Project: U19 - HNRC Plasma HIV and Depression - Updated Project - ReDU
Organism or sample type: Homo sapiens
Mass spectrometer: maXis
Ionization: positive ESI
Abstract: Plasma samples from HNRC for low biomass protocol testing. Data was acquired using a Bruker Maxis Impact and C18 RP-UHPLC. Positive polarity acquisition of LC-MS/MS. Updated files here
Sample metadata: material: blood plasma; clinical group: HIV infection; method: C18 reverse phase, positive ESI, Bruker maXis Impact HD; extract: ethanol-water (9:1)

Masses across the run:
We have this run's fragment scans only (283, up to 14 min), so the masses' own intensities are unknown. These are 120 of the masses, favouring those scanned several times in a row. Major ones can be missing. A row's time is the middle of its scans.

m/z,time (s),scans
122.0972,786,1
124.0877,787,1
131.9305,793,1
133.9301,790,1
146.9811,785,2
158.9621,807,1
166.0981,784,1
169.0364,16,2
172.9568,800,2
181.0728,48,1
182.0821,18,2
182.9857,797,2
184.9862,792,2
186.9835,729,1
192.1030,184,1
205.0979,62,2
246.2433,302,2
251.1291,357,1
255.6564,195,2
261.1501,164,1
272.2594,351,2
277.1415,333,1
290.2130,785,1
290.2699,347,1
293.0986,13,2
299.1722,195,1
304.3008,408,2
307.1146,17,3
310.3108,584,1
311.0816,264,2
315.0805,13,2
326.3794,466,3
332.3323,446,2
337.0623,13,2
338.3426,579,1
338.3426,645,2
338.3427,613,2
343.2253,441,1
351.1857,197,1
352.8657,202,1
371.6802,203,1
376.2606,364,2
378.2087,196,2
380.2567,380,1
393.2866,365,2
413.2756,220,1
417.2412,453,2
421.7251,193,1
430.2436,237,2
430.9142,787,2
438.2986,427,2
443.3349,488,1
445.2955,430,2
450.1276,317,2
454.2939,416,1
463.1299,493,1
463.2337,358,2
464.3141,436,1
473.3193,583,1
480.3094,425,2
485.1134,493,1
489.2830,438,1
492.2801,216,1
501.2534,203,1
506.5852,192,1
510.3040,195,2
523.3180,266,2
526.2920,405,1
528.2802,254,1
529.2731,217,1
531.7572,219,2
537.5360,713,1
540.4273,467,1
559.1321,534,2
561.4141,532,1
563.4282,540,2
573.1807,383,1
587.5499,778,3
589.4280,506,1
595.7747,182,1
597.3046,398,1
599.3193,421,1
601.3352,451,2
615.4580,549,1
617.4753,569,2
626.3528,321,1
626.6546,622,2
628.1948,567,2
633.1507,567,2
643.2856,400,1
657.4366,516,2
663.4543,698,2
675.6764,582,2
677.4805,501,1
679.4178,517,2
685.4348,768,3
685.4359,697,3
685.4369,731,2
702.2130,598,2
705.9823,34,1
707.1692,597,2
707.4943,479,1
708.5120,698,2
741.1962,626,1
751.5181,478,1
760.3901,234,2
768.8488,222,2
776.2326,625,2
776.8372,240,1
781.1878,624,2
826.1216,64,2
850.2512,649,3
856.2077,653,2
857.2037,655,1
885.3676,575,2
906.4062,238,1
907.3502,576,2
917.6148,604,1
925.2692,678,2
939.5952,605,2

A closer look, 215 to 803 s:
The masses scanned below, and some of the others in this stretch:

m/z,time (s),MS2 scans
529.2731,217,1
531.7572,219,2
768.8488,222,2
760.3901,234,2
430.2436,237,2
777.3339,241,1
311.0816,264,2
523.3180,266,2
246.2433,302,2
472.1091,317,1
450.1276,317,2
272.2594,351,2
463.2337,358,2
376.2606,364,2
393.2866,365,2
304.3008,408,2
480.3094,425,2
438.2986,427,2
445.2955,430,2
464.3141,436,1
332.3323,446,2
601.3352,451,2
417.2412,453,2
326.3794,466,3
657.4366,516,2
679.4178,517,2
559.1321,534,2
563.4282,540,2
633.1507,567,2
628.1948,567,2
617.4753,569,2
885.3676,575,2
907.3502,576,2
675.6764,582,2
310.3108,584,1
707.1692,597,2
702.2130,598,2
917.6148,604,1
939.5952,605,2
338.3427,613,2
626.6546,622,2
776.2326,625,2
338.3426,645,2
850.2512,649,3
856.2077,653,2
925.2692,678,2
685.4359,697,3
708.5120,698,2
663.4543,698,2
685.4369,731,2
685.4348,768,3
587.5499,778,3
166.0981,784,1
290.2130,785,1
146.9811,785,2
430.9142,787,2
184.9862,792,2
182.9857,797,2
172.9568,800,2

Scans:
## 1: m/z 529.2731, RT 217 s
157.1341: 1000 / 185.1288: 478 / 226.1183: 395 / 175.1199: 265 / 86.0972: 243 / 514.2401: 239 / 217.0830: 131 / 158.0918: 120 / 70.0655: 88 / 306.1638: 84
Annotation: By mass alone: 86.0972 C5H12N+, 70.0655 C4H8N+. Possible markers: 86.0972 (leucine or isoleucine immonium).

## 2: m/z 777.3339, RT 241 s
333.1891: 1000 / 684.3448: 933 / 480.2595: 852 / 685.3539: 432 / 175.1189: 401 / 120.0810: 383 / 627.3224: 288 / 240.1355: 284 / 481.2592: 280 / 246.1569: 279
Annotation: By mass alone: 120.0810 C8H10N+. Possible markers: 120.0810 (phenylalanine immonium).

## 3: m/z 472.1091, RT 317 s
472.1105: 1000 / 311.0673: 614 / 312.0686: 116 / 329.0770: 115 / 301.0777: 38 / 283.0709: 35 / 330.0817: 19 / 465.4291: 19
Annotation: [M+Na]+ of C21H18F3N3O5, probably Bictegravir, O=C(NCc1c(F)cc(F)cc1F)c1cn2c(c(O)c1=O)C(=O)N1C3CCC(C3)OC1C2.
Possible structures for C21H18F3N3O5 [M+Na]+ (probability): Bictegravir, O=C(NCc1c(F)cc(F)cc1F)c1cn2c(c(O)c1=O)C(=O)N1C3CCC(C3)OC1C2 71% | CC1C=CC(O)C2CN1C(=O)c1c(O)c(=O)c(C(=O)NCc3c(F)cc(F)cc3F)cn12 7% | O=C(NCc1c(F)cc(F)cc1F)c1cn2c(c(O)c1=O)C(=O)N1CCC3CC3OC1C2 4% | something else 18%

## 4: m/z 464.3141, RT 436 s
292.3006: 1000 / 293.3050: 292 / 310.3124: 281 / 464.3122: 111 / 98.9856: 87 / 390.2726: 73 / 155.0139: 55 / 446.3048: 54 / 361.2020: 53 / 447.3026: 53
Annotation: Likely formula C23H46NO6P ([M+H]+, ion C23H47NO6P+).
Possible structures for C23H46NO6P [M+H]+ (probability): CCCCCC=CCC=CCCCCCCCCNCCOP(=O)(O)OCC(O)CO (in silico) 14% | something else 86%
Annotated peaks: 464.3122 = C23H47NO6P+ (precursor) | 446.3048 = C23H45NO5P+ (H2O lost) | 310.3124 = C20H40NO+ (C3H7O5P lost) | 292.3006 = C20H38N+ (C3H9O6P lost) | 98.9856 = H4O4P+

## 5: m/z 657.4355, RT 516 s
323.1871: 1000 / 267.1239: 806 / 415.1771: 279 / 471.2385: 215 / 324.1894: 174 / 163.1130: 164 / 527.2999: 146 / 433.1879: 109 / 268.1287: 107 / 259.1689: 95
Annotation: Tentatively CC(C)(C)c1cc(CCC(=O)OCC(CO)(CO)COC(=O)CCc2cc(C(C)(C)C)c(O)c(C(C)(C)C)c2)cc(C(C)(C)C)c1O (C39H60O8, [M+H]+).
Possible structures for C39H60O8 [M+H]+ (probability): CC(C)(C)c1cc(CCC(=O)OCC(CO)(CO)COC(=O)CCc2cc(C(C)(C)C)c(O)c(C(C)(C)C)c2)cc(C(C)(C)C)c1O 65% | CC(C)(C)c1cc(CCC(=O)OCC(C)(COC(=O)CCc2cc(C(C)(C)C)c(O)c(C(C)(C)C)c2)C(O)O)cc(C(C)(C)C)c1O 7% | something else 28%
Annotated peaks: 471.2385 = C27H35O7+ (C12H26O lost) | 433.1879 = C23H29O8+ | 415.1771 = C23H27O7+ | 323.1871 = C18H27O5+ | 267.1239 = C14H19O5+ | 163.1130 = C11H15O+

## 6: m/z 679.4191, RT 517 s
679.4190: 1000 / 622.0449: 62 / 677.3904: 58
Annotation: Appears at about the same time as scan 5, and the two masses fit one molecule, C39H60O8, as [M+H]+ there and [M+Na]+ here. So this ion is probably C39H60NaO8+.

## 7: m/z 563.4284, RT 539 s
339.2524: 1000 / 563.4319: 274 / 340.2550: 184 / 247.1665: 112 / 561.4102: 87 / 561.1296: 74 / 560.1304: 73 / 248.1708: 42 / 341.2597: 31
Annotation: Likely formula C32H60O6 ([M+Na]+, ion C32H60NaO6+). A better scan would help confirm this.
Annotated peaks: 563.4319 = C32H60NaO6+ (precursor) | 339.2524 = C18H36NaO4+

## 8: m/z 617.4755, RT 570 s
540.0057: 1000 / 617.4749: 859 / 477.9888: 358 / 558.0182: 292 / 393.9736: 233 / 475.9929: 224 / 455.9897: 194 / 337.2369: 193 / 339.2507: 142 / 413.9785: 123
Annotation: Tentative composition C36H66NaO6+. A better scan would help confirm this. Some main peaks are unassigned, so the spectrum may be mixed.

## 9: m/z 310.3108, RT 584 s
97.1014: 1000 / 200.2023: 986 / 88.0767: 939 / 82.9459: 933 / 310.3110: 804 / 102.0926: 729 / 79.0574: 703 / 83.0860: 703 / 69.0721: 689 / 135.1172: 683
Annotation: Ion formula C20H40NO+; adduct and structure open.
Annotated peaks: 310.3110 = C20H40NO+ (precursor) | 200.2023 = C12H26NO+ (C8H14 lost) | 135.1172 = C10H15+ | 102.0926 = C5H12NO+ | 97.1014 = C7H13+ | 88.0767 = C4H10NO+ | 83.0860 = C6H11+

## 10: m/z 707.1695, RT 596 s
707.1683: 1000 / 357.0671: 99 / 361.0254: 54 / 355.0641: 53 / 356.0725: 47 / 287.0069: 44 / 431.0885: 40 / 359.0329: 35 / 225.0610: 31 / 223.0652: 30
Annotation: Likely siloxane background ion. A better scan would help confirm this.

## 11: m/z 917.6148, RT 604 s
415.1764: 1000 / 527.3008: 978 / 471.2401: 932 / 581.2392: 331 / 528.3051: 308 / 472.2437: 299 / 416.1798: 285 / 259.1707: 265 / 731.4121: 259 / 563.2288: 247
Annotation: Tentatively CC(C)(C)c1cc(CCC(=O)OCC(CO)(COC(=O)CCc2cc(C(C)(C)C)c(O)c(C(C)(C)C)c2)COC(=O)CCc2cc(C(C)(C)C)c(O)c(C(C)(C)C)c2)cc(C(C)(C)C)c1O (C56H84O10, [M+H]+). A better scan would help confirm this.
Possible structures for C56H84O10 [M+H]+ (probability): CC(C)(C)c1cc(CCC(=O)OCC(CO)(COC(=O)CCc2cc(C(C)(C)C)c(O)c(C(C)(C)C)c2)COC(=O)CCc2cc(C(C)(C)C)c(O)c(C(C)(C)C)c2)cc(C(C)(C)C)c1O 68% | something else 32%
Annotated peaks: 581.2392 = C32H37O10+ | 563.2288 = C32H35O9+ | 527.3008 = C31H43O7+ | 471.2401 = C27H35O7+ | 415.1764 = C23H27O7+ | 259.1707 = C17H23O2+

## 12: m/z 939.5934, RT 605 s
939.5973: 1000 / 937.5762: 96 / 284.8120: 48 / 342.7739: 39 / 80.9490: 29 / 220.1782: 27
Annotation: Elutes with scan 11, and the two masses fit one molecule, C56H84O10, as [M+H]+ there and [M+Na]+ here. From this scan alone: Tentative composition C49H89NaO13P+. A better scan would help confirm this.

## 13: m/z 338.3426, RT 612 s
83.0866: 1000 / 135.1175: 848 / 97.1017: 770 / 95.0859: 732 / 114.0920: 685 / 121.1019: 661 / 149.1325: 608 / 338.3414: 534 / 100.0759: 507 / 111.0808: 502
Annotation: C22H43NO, seen as [M+H]+: FA 22:1 amide.
Annotated peaks: 338.3414 = C22H44NO+ (precursor) | 149.1325 = C11H17+ | 135.1175 = C10H15+ | 121.1019 = C9H13+ | 114.0920 = C6H12NO+ | 111.0808 = C7H11O+ | 100.0759 = C5H10NO+ | 97.1017 = C7H13+ | 95.0859 = C7H11+ | 83.0866 = C6H11+

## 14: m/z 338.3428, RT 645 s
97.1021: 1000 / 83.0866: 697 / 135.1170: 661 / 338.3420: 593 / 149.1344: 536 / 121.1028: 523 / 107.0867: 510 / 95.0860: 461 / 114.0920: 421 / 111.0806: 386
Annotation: Likely formula C22H43NO ([M+H]+, ion C22H44NO+).
Annotated peaks: 338.3420 = C22H44NO+ (precursor) | 135.1170 = C10H15+ | 121.1028 = C9H13+ | 114.0920 = C6H12NO+ | 111.0806 = C7H11O+ | 107.0867 = C8H11+ | 97.1021 = C7H13+ | 95.0860 = C7H11+ | 83.0866 = C6H11+

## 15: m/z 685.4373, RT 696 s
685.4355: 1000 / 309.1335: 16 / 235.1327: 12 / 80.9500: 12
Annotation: Tentative composition C42H63NaO4P+. This ion alone may not settle the call.

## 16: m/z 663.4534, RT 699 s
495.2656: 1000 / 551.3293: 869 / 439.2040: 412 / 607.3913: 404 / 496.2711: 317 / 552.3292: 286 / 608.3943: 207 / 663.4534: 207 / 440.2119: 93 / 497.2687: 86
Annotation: C42H63O4P, seen as [M+H]+. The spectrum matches Tris(2,4-di-tert-butylphenyl)phosphate, O=P(Oc1ccc(C(C)(C)C)cc1C(C)(C)C)(Oc1ccc(C(C)(C)C)cc1C(C)(C)C)Oc1ccc(C(C)(C)C)cc1C(C)(C)C (MSI level 2).
Annotated peaks: 663.4534 = C42H64O4P+ (precursor) | 551.3293 = C34H48O4P+ (C8H16 lost) | 439.2040 = C26H32O4P+

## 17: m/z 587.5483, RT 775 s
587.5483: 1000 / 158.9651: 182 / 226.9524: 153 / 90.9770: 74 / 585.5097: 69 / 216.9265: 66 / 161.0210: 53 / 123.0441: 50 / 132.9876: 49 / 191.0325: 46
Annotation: Likely inorganic or metal-containing ion. A better scan would help confirm this.

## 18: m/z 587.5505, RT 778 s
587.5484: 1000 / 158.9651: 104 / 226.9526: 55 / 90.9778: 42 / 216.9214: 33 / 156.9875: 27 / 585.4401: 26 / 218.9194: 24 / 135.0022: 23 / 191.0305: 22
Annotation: Likely inorganic or metal-containing ion.

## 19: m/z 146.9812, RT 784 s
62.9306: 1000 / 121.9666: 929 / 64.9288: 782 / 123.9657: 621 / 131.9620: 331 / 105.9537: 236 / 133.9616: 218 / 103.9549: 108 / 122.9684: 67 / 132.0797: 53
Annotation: Likely inorganic or metal-containing ion.

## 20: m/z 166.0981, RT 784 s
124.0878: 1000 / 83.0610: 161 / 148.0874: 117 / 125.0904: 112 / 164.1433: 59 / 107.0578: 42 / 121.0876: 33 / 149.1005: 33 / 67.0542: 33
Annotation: Likely formula C8H11N3O ([M+H]+, ion C8H12N3O+).
Possible structures for C8H11N3O [M+H]+ (probability): N-(4,6-dimethylpyrimidin-2-yl)acetamide, CC(=O)Nc1nc(C)cc(C)n1 5% | N-(2,5-dimethylpyrimidin-4-yl)acetamide, CC(=O)Nc1nc(C)ncc1C (in silico) 5% | something else 90%
Annotated peaks: 148.0874 = C8H10N3+ (H2O lost) | 124.0878 = C6H10N3+ (C2H2O lost) | 83.0610 = C4H7N2+ (C4H5NO lost)

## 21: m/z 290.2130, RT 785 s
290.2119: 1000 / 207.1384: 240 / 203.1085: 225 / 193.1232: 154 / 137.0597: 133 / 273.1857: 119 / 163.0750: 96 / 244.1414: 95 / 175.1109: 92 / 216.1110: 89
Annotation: Ranked ion formulas (unconfirmed): C18H28NO2+, score 0.69. Top candidate: [M+H]+ of C18H27NO2. Under C18H28NO2+: assigned product ions: 273.1857 C18H25O2+, 207.1384 C13H19O2+, 203.1085 C13H15O2+, 193.1232 C12H17O2+, 137.0597 C8H9O2+.

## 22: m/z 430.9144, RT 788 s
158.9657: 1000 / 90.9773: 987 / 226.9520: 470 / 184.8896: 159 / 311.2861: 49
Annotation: Likely salt cluster ion.

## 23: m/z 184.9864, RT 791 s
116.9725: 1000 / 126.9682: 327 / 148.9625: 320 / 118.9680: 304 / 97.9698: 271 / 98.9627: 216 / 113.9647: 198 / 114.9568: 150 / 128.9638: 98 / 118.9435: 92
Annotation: Likely inorganic or metal-containing ion.

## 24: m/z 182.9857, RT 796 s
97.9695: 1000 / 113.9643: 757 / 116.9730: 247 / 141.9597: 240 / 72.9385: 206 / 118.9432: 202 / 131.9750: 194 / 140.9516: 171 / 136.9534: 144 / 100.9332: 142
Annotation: Likely inorganic or metal-containing ion.

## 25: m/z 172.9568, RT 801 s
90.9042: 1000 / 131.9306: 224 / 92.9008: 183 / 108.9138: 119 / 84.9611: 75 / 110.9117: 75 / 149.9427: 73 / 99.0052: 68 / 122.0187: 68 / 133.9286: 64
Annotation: Likely inorganic or metal-containing ion.

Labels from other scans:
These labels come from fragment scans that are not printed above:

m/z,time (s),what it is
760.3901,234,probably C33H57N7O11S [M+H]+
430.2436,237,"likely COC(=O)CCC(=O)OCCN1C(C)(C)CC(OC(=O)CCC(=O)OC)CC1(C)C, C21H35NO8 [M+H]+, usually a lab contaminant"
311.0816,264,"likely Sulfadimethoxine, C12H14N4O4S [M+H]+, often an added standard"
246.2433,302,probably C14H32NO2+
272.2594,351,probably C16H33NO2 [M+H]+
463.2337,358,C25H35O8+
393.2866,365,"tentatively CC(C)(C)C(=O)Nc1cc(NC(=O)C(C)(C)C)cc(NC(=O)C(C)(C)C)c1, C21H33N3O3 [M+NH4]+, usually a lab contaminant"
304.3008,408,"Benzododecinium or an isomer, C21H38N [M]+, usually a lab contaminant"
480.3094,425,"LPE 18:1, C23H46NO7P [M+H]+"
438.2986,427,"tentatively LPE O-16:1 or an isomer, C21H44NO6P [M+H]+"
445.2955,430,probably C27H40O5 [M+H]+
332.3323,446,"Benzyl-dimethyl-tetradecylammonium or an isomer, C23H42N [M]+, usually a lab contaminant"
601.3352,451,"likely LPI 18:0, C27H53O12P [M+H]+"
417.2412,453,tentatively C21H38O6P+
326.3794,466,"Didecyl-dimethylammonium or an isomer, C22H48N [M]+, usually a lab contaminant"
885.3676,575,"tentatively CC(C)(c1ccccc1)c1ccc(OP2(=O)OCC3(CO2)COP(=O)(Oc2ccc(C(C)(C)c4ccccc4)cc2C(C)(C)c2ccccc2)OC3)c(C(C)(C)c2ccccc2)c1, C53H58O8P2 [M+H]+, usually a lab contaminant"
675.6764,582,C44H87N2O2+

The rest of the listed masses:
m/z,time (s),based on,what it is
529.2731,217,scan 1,unlabelled
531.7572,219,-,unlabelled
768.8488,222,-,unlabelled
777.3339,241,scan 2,unlabelled
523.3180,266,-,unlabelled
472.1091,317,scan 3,"likely Bictegravir, C21H18F3N3O5 [M+Na]+"
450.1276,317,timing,probably [M+H]+ of the molecule that gives 472.1091 (likely Bictegravir)
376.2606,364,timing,"probably [M+H]+ of the molecule that gives 393.2866 (C21H33N3O3), usually a lab contaminant"
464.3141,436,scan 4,probably C23H46NO6P [M+H]+
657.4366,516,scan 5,"tentatively CC(C)(C)c1cc(CCC(=O)OCC(CO)(CO)COC(=O)CCc2cc(C(C)(C)C)c(O)c(C(C)(C)C)c2)cc(C(C)(C)C)c1O, C39H60O8 [M+H]+, usually a lab contaminant"
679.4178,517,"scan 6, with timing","probably [M+Na]+ of the molecule that gives 657.4366 (C39H60O8), usually a lab contaminant"
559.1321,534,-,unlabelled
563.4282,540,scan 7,probably C32H60O6 [M+Na]+
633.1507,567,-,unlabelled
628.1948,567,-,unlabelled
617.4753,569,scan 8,tentatively C36H66NaO6+ (the spectrum may be mixed)
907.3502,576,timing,"probably [M+Na]+ of the molecule that gives 885.3676 (C53H58O8P2), usually a lab contaminant"
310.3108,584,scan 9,C20H40NO+
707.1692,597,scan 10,probably a siloxane background ion
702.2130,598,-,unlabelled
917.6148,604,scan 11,"tentatively CC(C)(C)c1cc(CCC(=O)OCC(CO)(COC(=O)CCc2cc(C(C)(C)C)c(O)c(C(C)(C)C)c2)COC(=O)CCc2cc(C(C)(C)C)c(O)c(C(C)(C)C)c2)cc(C(C)(C)C)c1O, C56H84O10 [M+H]+, usually a lab contaminant"
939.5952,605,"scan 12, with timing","tentatively C49H89NaO13P+, though it may just be [M+Na]+ of the molecule that gives 917.6148 (C56H84O10), usually a lab contaminant"
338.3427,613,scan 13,"putatively FA 22:1 amide, C22H43NO [M+H]+, usually a lab contaminant"
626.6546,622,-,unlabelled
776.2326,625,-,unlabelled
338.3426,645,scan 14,probably C22H43NO [M+H]+
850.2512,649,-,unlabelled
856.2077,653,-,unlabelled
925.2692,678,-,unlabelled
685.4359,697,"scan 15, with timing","probably [M+Na]+ of the molecule that gives 663.4543 (putatively Tris(2,4-di-tert-butylphenyl)phosphate), usually a lab contaminant"
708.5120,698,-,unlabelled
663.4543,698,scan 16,"putatively Tris(2,4-di-tert-butylphenyl)phosphate, C42H63O4P [M+H]+, usually a lab contaminant"
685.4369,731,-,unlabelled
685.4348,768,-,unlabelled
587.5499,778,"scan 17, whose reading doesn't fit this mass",unlabelled
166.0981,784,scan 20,probably C8H11N3O [M+H]+
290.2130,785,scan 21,unlabelled
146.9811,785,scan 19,probably an inorganic or metal-containing ion
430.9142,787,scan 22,probably a salt cluster ion
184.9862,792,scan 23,probably an inorganic or metal-containing ion
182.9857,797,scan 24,probably an inorganic or metal-containing ion
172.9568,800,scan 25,probably an inorganic or metal-containing ion

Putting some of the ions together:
- At 317 s, 2 masses probably come from one molecule, likely Bictegravir (C21H18F3N3O5): 472.1091 [M+Na]+ and 450.1276 [M+H]+.
- At 365 s, 2 masses probably come from one molecule, tentatively CC(C)(C)C(=O)Nc1cc(NC(=O)C(C)(C)C)cc(NC(=O)C(C)(C)C)c1 (C21H33N3O3), usually a lab contaminant: 393.2866 [M+NH4]+ and 376.2606 [M+H]+.
- At 516 s, 2 masses probably come from one molecule, tentatively CC(C)(C)c1cc(CCC(=O)OCC(CO)(CO)COC(=O)CCc2cc(C(C)(C)C)c(O)c(C(C)(C)C)c2)cc(C(C)(C)C)c1O (C39H60O8), usually a lab contaminant: 657.4366 [M+H]+ and 679.4178 [M+Na]+.
- At 575 s, 2 masses probably come from one molecule, tentatively CC(C)(c1ccccc1)c1ccc(OP2(=O)OCC3(CO2)COP(=O)(Oc2ccc(C(C)(C)c4ccccc4)cc2C(C)(C)c2ccccc2)OC3)c(C(C)(C)c2ccccc2)c1 (C53H58O8P2), usually a lab contaminant: 885.3676 [M+H]+ and 907.3502 [M+Na]+.
- At 698 s, 2 masses probably come from one molecule, putatively Tris(2,4-di-tert-butylphenyl)phosphate (C42H63O4P), usually a lab contaminant: 663.4543 [M+H]+ and 685.4359 [M+Na]+.